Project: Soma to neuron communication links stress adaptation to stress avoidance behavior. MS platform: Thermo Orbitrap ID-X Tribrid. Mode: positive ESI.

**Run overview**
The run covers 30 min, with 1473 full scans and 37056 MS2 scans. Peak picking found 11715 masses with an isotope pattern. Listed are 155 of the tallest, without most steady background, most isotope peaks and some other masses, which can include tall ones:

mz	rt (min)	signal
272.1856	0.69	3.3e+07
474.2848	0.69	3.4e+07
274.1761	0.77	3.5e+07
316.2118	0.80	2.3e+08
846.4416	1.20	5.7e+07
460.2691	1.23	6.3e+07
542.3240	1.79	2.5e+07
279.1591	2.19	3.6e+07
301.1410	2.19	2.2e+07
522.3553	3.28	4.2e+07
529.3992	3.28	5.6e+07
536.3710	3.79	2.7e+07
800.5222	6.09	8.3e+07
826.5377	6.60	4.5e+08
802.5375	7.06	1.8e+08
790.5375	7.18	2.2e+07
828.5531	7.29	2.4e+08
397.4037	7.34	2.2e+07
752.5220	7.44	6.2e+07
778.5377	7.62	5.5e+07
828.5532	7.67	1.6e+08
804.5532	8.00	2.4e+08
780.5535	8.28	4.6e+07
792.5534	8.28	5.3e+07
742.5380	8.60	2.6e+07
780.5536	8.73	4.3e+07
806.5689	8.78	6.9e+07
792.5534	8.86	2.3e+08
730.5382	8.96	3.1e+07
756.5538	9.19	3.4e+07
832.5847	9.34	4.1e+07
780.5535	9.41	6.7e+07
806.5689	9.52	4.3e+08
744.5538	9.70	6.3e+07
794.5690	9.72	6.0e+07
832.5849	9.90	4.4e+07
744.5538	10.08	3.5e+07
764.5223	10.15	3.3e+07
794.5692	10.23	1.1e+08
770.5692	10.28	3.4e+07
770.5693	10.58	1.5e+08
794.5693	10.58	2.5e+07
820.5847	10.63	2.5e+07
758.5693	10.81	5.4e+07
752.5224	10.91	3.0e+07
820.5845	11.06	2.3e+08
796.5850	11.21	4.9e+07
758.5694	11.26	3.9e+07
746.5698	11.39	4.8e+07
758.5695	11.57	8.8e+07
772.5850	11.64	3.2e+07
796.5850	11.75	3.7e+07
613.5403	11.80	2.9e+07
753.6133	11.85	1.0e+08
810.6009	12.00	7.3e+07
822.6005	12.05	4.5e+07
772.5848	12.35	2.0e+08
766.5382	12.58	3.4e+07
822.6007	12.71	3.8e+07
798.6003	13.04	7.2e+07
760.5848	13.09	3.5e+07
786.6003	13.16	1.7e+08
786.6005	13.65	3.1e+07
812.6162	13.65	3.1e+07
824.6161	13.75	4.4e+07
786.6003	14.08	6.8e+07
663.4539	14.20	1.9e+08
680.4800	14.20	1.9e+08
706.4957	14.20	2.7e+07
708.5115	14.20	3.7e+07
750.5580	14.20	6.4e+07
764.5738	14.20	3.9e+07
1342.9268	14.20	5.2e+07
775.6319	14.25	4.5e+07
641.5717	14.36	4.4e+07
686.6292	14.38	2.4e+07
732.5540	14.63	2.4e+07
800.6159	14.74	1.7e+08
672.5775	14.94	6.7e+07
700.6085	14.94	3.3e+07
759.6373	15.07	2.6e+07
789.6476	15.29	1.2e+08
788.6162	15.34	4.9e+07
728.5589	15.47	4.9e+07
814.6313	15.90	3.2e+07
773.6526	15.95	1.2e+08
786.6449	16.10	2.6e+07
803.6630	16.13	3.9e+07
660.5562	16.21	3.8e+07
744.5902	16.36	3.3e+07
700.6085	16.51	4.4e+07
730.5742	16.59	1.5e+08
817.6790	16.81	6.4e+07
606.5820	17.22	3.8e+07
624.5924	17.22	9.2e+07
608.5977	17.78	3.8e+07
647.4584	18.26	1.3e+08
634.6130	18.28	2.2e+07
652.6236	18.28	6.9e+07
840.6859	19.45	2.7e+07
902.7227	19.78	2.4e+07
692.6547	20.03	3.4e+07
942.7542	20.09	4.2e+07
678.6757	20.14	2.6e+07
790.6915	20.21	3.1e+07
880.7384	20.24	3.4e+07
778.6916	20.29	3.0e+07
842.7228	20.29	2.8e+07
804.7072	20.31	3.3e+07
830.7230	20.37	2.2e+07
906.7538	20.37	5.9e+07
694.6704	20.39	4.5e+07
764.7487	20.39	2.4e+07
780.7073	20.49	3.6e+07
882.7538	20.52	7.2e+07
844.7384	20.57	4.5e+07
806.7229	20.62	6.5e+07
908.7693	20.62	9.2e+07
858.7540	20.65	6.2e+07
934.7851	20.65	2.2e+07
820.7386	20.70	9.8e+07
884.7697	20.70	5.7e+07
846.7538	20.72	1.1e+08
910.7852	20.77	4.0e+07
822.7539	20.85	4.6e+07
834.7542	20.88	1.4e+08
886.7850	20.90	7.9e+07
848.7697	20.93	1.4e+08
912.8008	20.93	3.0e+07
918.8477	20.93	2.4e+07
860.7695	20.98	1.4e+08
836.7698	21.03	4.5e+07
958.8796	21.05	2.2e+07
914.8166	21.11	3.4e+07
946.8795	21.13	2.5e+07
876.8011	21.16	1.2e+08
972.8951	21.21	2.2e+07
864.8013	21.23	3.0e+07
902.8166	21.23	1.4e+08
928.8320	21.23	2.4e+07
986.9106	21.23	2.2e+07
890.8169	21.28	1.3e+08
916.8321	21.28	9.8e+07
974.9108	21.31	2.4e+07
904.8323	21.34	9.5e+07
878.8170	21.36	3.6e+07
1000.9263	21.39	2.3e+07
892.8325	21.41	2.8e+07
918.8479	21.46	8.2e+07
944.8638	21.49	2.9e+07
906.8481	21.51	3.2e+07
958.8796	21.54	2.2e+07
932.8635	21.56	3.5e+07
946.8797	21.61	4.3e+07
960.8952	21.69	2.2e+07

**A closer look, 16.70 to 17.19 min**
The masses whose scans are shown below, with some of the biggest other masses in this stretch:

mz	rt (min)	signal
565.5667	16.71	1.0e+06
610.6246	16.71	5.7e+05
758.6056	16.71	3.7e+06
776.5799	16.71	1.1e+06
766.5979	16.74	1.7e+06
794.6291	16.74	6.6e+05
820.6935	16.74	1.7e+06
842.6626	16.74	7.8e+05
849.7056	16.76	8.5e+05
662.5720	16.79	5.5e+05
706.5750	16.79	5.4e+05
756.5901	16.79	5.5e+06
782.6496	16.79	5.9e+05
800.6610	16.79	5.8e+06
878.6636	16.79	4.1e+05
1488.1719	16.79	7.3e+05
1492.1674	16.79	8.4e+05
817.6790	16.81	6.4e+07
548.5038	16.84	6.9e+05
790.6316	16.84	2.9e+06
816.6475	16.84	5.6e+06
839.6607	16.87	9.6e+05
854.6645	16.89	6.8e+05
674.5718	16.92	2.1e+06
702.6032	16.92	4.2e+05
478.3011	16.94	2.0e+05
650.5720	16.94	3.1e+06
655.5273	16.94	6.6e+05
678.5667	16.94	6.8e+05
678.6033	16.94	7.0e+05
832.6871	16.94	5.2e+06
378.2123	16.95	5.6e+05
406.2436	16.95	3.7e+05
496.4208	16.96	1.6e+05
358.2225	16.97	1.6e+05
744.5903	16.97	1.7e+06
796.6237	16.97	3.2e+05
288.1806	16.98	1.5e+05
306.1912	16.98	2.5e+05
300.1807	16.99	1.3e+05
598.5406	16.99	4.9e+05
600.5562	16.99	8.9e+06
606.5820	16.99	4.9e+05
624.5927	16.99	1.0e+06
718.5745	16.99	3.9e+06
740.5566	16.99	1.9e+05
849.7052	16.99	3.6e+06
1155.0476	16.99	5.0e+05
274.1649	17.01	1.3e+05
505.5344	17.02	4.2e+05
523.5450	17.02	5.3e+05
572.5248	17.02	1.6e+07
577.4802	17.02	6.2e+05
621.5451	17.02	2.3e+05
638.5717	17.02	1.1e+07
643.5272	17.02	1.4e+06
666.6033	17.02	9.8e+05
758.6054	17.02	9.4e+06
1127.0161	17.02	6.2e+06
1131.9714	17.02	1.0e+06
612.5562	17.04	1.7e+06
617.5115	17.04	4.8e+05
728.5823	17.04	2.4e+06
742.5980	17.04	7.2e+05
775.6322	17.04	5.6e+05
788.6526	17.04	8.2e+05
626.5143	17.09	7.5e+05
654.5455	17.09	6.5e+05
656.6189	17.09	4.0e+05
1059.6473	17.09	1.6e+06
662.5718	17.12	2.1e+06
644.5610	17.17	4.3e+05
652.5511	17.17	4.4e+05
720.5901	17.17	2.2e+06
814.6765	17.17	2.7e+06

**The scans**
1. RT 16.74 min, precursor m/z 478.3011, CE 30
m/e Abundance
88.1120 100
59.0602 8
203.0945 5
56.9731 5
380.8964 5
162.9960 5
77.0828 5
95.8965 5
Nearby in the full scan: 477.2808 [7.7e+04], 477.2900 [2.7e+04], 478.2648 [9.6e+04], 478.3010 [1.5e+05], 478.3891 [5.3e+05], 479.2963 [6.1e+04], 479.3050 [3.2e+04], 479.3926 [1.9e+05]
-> Low-mass fragments fit 88.1120 C5H14N+, 59.0602 C2H7N2+. No confident formula. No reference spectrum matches. The spectrum may be mixed.

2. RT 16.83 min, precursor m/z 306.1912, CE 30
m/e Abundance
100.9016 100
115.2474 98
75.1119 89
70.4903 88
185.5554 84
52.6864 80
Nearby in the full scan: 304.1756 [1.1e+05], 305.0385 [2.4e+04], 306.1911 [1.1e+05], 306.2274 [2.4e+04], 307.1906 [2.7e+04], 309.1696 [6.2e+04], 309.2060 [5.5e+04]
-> Tentative composition C14H28NO6+. This ion alone may not settle the call. Much of the strong signal is not assigned to this ion.

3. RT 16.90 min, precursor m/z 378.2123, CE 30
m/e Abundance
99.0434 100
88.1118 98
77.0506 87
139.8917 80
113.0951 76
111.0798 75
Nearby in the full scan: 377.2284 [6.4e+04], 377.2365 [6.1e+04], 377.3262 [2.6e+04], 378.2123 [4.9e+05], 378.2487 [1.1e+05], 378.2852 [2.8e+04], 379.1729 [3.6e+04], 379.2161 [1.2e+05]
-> Ion formula C17H32NO8+; adduct and structure open. This scan alone may not settle the call.
Fragment ions: 113.0951 C7H13O+ | 111.0798 C7H11O+ | 99.0434 C5H7O2+

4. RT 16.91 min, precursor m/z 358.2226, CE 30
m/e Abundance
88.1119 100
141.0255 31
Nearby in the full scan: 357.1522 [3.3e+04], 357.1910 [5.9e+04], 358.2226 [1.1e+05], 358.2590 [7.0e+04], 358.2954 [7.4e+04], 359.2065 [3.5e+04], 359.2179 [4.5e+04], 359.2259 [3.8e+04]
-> Tentative composition C18H32NO6+. This ion alone may not settle the call. The spectrum may be mixed.
Fragment ions: 88.1119 C5H14N+

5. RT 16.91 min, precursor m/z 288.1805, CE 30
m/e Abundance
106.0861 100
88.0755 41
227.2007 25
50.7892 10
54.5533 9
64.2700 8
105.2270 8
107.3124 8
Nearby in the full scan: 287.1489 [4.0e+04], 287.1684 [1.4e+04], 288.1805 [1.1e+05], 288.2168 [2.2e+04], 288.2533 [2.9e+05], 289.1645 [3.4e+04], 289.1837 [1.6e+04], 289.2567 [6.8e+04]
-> Ion formula C14H26NO5+; adduct and structure open. This scan alone may not settle the call. The spectrum may be mixed.
Fragment ions: 106.0861 C4H12NO2+ | 88.0755 C4H10NO+

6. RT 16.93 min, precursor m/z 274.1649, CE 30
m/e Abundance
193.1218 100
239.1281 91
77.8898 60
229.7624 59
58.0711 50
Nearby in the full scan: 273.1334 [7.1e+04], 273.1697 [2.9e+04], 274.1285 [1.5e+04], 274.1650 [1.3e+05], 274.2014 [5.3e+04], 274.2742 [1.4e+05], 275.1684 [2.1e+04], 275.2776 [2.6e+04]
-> Ion formula C13H24NO5+; adduct and structure open. This scan alone may not settle the call. The spectrum may be mixed.
Fragment ions: 239.1281 C13H19O4+ (H2O + NH3 lost) | 193.1218 C12H17O2+

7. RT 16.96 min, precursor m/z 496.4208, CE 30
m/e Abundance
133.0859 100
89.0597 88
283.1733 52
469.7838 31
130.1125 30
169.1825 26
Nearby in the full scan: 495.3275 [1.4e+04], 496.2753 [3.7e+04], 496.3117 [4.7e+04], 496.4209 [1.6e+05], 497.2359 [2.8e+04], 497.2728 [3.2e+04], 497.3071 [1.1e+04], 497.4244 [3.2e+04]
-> Ion formula C26H58NO7+; adduct and structure open.

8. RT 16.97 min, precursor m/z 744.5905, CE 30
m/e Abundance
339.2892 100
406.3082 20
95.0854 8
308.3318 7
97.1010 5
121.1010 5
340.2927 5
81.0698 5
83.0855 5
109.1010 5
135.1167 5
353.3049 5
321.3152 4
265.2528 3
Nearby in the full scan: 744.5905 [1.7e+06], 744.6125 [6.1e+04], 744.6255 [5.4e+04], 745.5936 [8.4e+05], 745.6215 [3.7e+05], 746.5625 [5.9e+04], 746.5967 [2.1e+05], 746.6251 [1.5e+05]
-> Likely formula C42H82NO7P ([M+H]+, ion C42H83NO7P+). Likely class: Glycerophospholipids.
Fragment ions: 406.3082 C21H45NO4P+ | 353.3049 C22H41O3+ | 339.2892 C21H39O3+ | 321.3152 C22H41O+ | 135.1167 C10H15+ | 121.1010 C9H13+ | 109.1010 C8H13+ | 97.1010 C7H13+ | 95.0854 C7H11+ | 83.0855 C6H11+ | 81.0698 C6H9+

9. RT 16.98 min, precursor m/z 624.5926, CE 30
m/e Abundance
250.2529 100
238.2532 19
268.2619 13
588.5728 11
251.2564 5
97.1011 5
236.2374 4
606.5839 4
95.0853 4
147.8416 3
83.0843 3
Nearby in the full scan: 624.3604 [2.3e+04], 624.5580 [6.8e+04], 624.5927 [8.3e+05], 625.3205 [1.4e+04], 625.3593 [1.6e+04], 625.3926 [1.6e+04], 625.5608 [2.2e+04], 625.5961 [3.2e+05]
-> Likely formula C39H77NO4 ([M+H]+, ion C39H78NO4+).
Fragment ions: 250.2529 C17H32N+ | 238.2532 C16H32N+ | 236.2374 C16H30N+ | 97.1011 C7H13+

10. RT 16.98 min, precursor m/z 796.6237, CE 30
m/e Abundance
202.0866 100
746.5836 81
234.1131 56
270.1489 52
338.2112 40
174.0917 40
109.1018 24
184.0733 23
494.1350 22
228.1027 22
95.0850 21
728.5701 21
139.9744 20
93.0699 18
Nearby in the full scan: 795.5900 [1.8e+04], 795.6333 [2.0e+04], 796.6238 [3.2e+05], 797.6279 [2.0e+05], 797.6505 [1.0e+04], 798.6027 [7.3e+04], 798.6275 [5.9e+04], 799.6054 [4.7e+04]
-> Low-mass fragments fit 95.0850 C7H11+, 93.0699 C7H9+. No confident formula. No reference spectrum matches.

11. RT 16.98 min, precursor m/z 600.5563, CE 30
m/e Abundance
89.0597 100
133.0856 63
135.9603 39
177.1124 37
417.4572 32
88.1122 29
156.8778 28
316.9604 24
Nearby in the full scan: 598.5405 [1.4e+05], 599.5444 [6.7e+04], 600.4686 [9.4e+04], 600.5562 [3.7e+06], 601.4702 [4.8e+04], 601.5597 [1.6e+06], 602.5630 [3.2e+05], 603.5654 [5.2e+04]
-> Tentative composition C36H74NO5+.

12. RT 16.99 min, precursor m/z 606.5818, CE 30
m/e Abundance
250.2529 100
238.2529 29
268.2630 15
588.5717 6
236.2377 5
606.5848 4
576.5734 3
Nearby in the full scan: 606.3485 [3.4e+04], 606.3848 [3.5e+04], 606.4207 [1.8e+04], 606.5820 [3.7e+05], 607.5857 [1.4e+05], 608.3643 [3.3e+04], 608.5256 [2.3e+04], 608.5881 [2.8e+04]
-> Elutes with scan 9, and the two masses fit one molecule, C39H77NO4, as [M+H]+ there and [M+H-H2O]+ here. Going by this scan only: Lipid Cer 39:2;O2 (C39H75NO3, [M+H]+); chains and positions are not fixed.
Fragment ions: 606.5848 precursor | 588.5717 C39H74NO2+ (H2O lost) | 268.2630 C17H34NO+ | 250.2529 C17H32N+ | 238.2529 C16H32N+ | 236.2377 C16H30N+

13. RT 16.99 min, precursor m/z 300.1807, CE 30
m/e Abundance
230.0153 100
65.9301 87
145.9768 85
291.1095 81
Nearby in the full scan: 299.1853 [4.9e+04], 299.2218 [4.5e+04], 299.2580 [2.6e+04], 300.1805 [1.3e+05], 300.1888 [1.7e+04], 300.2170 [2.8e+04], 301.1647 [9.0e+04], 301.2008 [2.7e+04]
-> Tentative composition C15H26NO5+. This ion alone may not settle the call. Much of the strong signal is not assigned to this ion.

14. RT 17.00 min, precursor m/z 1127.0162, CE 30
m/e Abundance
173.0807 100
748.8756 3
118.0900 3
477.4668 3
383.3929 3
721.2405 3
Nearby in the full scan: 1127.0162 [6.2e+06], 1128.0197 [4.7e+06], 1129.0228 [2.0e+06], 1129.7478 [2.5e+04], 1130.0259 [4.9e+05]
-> Tentative composition C68H136NO10+.
Fragment ions: 173.0807 C8H13O4+

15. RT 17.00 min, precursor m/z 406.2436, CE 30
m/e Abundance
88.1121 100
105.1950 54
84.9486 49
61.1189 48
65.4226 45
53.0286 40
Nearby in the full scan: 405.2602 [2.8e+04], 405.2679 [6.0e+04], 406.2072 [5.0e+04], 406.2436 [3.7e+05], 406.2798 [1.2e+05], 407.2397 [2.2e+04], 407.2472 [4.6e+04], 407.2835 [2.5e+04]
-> Tentative composition C19H36NO8+. This scan alone may not settle the call. Much of the strong signal is not assigned to this ion.

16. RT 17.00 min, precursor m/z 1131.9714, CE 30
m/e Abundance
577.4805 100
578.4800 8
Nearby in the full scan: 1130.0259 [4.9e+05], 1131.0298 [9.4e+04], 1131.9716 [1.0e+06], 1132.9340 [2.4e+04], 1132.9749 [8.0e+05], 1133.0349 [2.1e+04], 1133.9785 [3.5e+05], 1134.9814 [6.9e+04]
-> Ion formula C68H132NaO10+; adduct and structure open. This ion alone may not settle the call. Much of the strong signal is not assigned to this ion.

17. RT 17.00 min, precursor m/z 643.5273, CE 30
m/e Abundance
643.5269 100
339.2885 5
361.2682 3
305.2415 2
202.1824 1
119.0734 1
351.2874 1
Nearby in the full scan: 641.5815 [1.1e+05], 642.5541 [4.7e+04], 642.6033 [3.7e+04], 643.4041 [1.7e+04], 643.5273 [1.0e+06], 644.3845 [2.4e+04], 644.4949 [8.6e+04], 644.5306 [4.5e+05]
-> Ion formula C39H72NaO5+; adduct and structure open. This ion alone may not settle the call.

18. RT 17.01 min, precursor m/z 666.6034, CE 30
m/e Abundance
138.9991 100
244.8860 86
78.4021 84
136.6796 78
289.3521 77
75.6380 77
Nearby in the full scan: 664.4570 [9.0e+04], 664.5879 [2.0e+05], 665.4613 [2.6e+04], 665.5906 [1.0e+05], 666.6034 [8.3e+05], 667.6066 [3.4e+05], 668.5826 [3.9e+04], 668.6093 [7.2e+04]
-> Tentative composition C41H80NO5+. This scan alone may not settle the call. Much of the strong signal is not assigned to this ion.

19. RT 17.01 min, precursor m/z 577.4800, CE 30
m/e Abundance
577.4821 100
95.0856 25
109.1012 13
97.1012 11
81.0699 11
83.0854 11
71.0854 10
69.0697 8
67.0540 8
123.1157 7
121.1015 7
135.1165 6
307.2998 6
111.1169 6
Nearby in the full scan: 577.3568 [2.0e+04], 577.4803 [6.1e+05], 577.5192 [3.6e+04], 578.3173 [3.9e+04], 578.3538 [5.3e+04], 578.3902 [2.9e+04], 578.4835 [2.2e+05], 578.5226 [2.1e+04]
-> Likely formula C34H66O5 ([M+Na]+, ion C34H66NaO5+). Likely class: Glycerolipids.
Fragment ions: 577.4821 precursor | 307.2998 C21H39O+ | 135.1165 C10H15+ | 123.1157 C9H15+ | 121.1015 C9H13+ | 111.1169 C8H15+ | 109.1012 C8H13+ | 97.1012 C7H13+ | 95.0856 C7H11+ | 83.0854 C6H11+ | 81.0699 C6H9+ | 71.0854 C5H11+ | 69.0697 C5H9+ | 67.0540 C5H7+

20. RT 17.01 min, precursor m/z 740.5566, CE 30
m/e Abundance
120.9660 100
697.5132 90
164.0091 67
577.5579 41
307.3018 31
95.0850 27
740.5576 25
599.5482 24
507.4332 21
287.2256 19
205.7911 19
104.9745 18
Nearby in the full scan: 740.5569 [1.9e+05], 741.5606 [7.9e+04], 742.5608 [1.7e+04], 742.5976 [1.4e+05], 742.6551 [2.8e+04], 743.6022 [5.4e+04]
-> Ion formula C40H80NNaO7P+; adduct and structure open. This ion alone may not settle the call.

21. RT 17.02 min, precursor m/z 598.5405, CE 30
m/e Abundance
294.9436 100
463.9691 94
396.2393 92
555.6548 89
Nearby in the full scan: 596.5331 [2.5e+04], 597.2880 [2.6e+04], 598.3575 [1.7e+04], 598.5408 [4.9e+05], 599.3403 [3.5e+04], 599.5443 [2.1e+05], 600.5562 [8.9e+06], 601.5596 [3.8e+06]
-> Likely inorganic or metal-containing ion.

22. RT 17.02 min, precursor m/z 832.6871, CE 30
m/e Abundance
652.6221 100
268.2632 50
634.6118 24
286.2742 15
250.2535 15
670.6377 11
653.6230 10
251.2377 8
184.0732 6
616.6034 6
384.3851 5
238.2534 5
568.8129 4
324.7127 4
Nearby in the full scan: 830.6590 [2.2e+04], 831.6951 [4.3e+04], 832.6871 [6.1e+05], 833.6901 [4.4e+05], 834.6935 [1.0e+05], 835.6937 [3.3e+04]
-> Likely formula C47H93NO10 ([M+H]+, ion C47H94NO10+). Likely class: Sphingolipids.
Fragment ions: 652.6221 C41H82NO4+ | 634.6118 C41H80NO3+ | 286.2742 C17H36NO2+ | 268.2632 C17H34NO+ | 238.2534 C16H32N+

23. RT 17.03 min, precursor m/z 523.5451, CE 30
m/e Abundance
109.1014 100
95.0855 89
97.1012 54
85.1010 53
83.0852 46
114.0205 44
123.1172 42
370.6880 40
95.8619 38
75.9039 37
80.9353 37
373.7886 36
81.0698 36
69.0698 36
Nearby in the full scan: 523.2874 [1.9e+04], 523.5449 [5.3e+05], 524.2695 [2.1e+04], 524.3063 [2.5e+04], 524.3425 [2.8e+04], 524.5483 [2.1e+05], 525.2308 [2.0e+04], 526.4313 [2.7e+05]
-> Tentative composition C35H71O2+.
Fragment ions: 123.1172 C9H15+ | 109.1014 C8H13+ | 97.1012 C7H13+ | 95.0855 C7H11+ | 85.1010 C6H13+ | 83.0852 C6H11+ | 81.0698 C6H9+ | 69.0698 C5H9+

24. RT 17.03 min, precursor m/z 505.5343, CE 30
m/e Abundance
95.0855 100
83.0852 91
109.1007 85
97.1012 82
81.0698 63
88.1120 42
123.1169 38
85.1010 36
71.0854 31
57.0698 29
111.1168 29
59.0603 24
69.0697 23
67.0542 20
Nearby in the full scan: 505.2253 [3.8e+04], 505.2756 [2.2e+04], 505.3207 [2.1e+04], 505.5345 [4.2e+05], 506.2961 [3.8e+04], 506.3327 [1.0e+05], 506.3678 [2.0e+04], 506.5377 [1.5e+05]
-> Tentative composition C35H69O+.
Fragment ions: 123.1169 C9H15+ | 111.1168 C8H15+ | 109.1007 C8H13+ | 97.1012 C7H13+ | 95.0855 C7H11+ | 85.1010 C6H13+ | 83.0852 C6H11+ | 81.0698 C6H9+ | 71.0854 C5H11+ | 69.0697 C5H9+ | 67.0542 C5H7+ | 57.0698 C4H9+
Chance of each structure for C35H68O [M+H]+: pentatriaconta-9,26-dien-18-ol, CCCCCCCCC=CCCCCCCCC(O)CCCCCCCC=CCCCCCCCC 0.07 | pentatriacont-26-en-2-one, CCCCCCCCC=CCCCCCCCCCCCCCCCCCCCCCCCC(C)=O 0.04 | none of these 0.89

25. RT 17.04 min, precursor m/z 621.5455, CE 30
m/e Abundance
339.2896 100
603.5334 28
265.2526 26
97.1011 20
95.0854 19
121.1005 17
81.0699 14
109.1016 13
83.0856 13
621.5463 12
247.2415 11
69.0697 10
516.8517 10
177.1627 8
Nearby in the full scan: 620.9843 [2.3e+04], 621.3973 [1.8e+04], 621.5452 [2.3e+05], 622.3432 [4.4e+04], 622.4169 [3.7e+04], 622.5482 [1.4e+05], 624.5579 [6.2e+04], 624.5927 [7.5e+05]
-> Elutes with scan 17, and together they fit one molecule, C39H72O5, as [M+Na]+ there and [M+H]+ here. The ion is then C39H73O5+.
Fragment ions: 621.5463 precursor | 603.5334 C39H71O4+ (H2O lost) | 339.2896 C21H39O3+ | 265.2526 C18H33O+ | 247.2415 C18H31+ | 177.1627 C13H21+ | 121.1005 C9H13+ | 109.1016 C8H13+ | 97.1011 C7H13+ | 95.0854 C7H11+ | 83.0856 C6H11+ | 81.0699 C6H9+ | 69.0697 C5H9+

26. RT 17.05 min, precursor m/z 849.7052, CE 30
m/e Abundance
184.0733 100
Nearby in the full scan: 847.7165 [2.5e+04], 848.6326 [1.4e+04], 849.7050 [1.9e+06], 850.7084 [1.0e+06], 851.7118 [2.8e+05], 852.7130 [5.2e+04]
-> Ion formula C47H98N2O8P+; adduct and structure open. Likely class: Glycerophospholipids.
Fragment ions: 184.0733 C5H15NO4P+

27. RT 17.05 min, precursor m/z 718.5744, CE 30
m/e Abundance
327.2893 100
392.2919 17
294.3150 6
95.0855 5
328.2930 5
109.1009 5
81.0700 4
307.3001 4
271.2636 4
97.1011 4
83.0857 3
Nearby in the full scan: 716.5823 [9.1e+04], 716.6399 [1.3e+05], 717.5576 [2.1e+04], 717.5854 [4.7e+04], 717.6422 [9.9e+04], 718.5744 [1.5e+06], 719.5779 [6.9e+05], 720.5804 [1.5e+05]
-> Likely formula C40H80NO7P ([M+H]+, ion C40H81NO7P+). Likely class: Glycerophospholipids.
Fragment ions: 392.2919 C20H43NO4P+ | 327.2893 C20H39O3+ | 294.3150 C20H40N+ | 109.1009 C8H13+ | 95.0855 C7H11+ | 81.0700 C6H9+

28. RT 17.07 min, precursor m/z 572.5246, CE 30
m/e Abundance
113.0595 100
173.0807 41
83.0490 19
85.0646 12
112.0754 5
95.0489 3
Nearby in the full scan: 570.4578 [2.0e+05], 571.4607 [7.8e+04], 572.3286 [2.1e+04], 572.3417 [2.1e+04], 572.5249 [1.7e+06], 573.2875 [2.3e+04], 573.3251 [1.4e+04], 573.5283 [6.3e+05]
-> Elutes with scan 19, and together they fit one molecule, C34H66O5, as [M+Na]+ there and [M+NH4]+ here. That would make the ion C34H70NO5+.
Fragment ions: 173.0807 C8H13O4+ | 113.0595 C6H9O2+ | 85.0646 C5H9O+ | 83.0490 C5H7O+

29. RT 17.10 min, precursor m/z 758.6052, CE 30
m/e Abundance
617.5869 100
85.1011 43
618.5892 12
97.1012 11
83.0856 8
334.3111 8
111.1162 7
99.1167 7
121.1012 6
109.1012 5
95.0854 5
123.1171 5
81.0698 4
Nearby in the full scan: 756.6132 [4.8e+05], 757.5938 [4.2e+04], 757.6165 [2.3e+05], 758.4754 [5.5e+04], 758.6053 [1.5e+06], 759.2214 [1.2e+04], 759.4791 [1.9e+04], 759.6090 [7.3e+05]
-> Ion formula C43H85NO7P+; adduct and structure open. Likely class: Glycerophospholipids.
Fragment ions: 617.5869 C41H77O3+ | 123.1171 C9H15+ | 121.1012 C9H13+ | 111.1162 C8H15+ | 109.1012 C8H13+ | 99.1167 C7H15+ | 97.1012 C7H13+ | 95.0854 C7H11+ | 85.1011 C6H13+ | 83.0856 C6H11+

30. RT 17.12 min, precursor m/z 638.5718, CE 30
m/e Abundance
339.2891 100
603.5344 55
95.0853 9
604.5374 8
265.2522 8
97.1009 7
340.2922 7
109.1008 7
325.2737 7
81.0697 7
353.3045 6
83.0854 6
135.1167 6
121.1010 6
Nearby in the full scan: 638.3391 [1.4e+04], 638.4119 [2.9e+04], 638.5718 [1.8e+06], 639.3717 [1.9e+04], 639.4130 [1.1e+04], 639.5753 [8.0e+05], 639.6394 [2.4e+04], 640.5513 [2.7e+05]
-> Appears at about the same time as scan 25, and the two masses fit one molecule, C39H72O5, as [M+H]+ there and [M+NH4]+ here. The fragments point to diacylglycerol: DG 18:1_18:1, C39H72O5, [M+NH4]+. Double-bond positions are not determined.
Fragment ions: 603.5344 C39H71O4+ (H2O + NH3 lost) | 353.3045 C22H41O3+ | 339.2891 C21H39O3+ | 325.2737 C20H37O3+ | 265.2522 C18H33O+ | 135.1167 C10H15+ | 121.1010 C9H13+ | 109.1008 C8H13+ | 97.1009 C7H13+ | 95.0853 C7H11+ | 83.0854 C6H11+ | 81.0697 C6H9+

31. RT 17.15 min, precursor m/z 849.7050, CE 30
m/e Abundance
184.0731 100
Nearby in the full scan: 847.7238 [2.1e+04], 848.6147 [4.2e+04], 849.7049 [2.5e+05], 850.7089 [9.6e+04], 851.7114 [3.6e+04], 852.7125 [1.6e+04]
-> Ion formula C47H98N2O8P+; adduct and structure open.
Fragment ions: 184.0731 C5H15NO4P+

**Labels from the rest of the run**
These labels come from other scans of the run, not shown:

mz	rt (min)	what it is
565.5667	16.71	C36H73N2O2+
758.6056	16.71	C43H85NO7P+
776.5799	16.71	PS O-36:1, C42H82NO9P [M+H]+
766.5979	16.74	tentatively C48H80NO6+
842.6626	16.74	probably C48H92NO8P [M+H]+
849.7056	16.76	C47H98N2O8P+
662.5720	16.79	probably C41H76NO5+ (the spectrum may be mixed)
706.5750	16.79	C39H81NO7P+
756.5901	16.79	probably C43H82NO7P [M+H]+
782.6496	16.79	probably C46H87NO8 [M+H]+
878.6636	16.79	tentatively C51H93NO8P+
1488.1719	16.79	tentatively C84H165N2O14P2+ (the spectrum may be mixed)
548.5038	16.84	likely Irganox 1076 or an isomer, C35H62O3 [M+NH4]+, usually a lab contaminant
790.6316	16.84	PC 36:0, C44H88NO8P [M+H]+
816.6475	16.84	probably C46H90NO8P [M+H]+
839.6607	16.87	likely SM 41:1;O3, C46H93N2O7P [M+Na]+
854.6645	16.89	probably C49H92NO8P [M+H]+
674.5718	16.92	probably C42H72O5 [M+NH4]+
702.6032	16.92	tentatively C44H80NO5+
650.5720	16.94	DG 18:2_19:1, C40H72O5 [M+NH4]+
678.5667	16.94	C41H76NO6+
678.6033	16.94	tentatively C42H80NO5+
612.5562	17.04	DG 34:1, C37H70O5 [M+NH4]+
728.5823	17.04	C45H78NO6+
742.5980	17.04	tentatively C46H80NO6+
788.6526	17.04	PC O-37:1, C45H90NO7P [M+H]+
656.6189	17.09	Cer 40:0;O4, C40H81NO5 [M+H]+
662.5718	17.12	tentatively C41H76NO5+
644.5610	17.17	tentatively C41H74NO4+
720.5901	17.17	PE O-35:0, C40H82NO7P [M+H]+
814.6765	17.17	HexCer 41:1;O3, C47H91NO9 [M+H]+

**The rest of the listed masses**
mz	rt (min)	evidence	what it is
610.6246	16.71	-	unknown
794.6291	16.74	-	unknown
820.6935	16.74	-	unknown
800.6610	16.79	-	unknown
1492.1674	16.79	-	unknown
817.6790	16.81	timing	probably [M+H]+ of the molecule that gives 839.6607 (likely SM 41:1;O3)
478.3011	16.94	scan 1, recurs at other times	unknown (perhaps background, or a peak's tail)
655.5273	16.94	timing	probably [M+Na]+ of the molecule that gives 650.5720 (DG 18:2_19:1)
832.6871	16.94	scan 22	probably C47H93NO10 [M+H]+
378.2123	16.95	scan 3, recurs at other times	probably C17H32NO8+ (perhaps background, or a peak's tail)
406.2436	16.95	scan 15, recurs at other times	tentatively C19H36NO8+ (the spectrum may be mixed) (perhaps background, or a peak's tail)
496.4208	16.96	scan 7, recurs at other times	C26H58NO7+ (perhaps background, or a peak's tail)
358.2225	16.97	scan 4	tentatively C18H32NO6+ (the spectrum may be mixed)
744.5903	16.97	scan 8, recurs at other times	probably C42H82NO7P [M+H]+ (perhaps background, or a peak's tail)
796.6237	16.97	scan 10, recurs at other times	unknown (perhaps background, or a peak's tail)
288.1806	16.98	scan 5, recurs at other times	probably C14H26NO5+ (the spectrum may be mixed) (perhaps background, or a peak's tail)
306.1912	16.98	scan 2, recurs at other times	tentatively C14H28NO6+ (the spectrum may be mixed) (perhaps background, or a peak's tail)
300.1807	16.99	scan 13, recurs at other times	tentatively C15H26NO5+ (the spectrum may be mixed) (perhaps background, or a peak's tail)
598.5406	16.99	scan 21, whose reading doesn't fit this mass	unknown
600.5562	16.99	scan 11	tentatively C36H74NO5+
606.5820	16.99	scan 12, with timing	Cer 39:2;O2, C39H75NO3 [M+H]+, though it may just be [M+H-H2O]+ of the molecule that gives 624.5927 (C39H77NO4)
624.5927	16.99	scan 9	probably C39H77NO4 [M+H]+
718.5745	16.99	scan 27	probably C40H80NO7P [M+H]+
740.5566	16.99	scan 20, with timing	probably [M+Na]+ of the molecule that gives 718.5745 (C40H80NO7P)
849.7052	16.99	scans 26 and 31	C47H98N2O8P+
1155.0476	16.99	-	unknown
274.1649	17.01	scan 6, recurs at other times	probably C13H24NO5+ (the spectrum may be mixed) (perhaps background, or a peak's tail)
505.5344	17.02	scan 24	tentatively C35H69O+
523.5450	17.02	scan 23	tentatively C35H71O2+
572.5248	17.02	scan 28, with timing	probably [M+NH4]+ of the molecule that gives 577.4802 (C34H66O5)
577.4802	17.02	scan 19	probably C34H66O5 [M+Na]+
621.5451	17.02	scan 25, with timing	probably [M+H]+ of the molecule that gives 638.5717 (DG 18:1_18:1)
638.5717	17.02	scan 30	DG 18:1_18:1, C39H72O5 [M+NH4]+
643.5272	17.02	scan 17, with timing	probably [M+Na]+ of the molecule that gives 638.5717 (DG 18:1_18:1)
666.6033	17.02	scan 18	tentatively C41H80NO5+ (the spectrum may be mixed)
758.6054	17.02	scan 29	C43H85NO7P+
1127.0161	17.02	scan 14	tentatively C68H136NO10+
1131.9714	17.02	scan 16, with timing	probably [2M+Na]+ of the molecule that gives 577.4802 (C34H66O5)
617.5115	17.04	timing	probably [M+Na]+ of the molecule that gives 612.5562 (DG 34:1)
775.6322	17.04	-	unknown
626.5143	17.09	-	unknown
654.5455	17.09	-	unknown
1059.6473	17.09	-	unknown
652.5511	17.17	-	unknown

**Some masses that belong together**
- At 16.87 min, 2 masses probably come from one molecule, likely SM 41:1;O3 (C46H93N2O7P): 839.6607 [M+Na]+ and 817.6790 [M+H]+.
- At 16.94 min, 2 masses probably come from one molecule, DG 18:2_19:1 (C40H72O5): 650.5720 [M+NH4]+ and 655.5273 [M+Na]+.
- At 16.99 min, 2 masses probably come from one molecule, C40H80NO7P: 718.5745 [M+H]+ and 740.5566 [M+Na]+.
- At 17.02 min, 3 masses probably come from one molecule, DG 18:1_18:1 (C39H72O5): 638.5717 [M+NH4]+, 621.5451 [M+H]+ and 643.5272 [M+Na]+.
- At 17.02 min, 3 masses probably come from one molecule, C34H66O5: 577.4802 [M+Na]+, 572.5248 [M+NH4]+ and 1131.9714 [2M+Na]+.
- At 17.04 min, 2 masses probably come from one molecule, DG 34:1 (C37H70O5): 612.5562 [M+NH4]+ and 617.5115 [M+Na]+.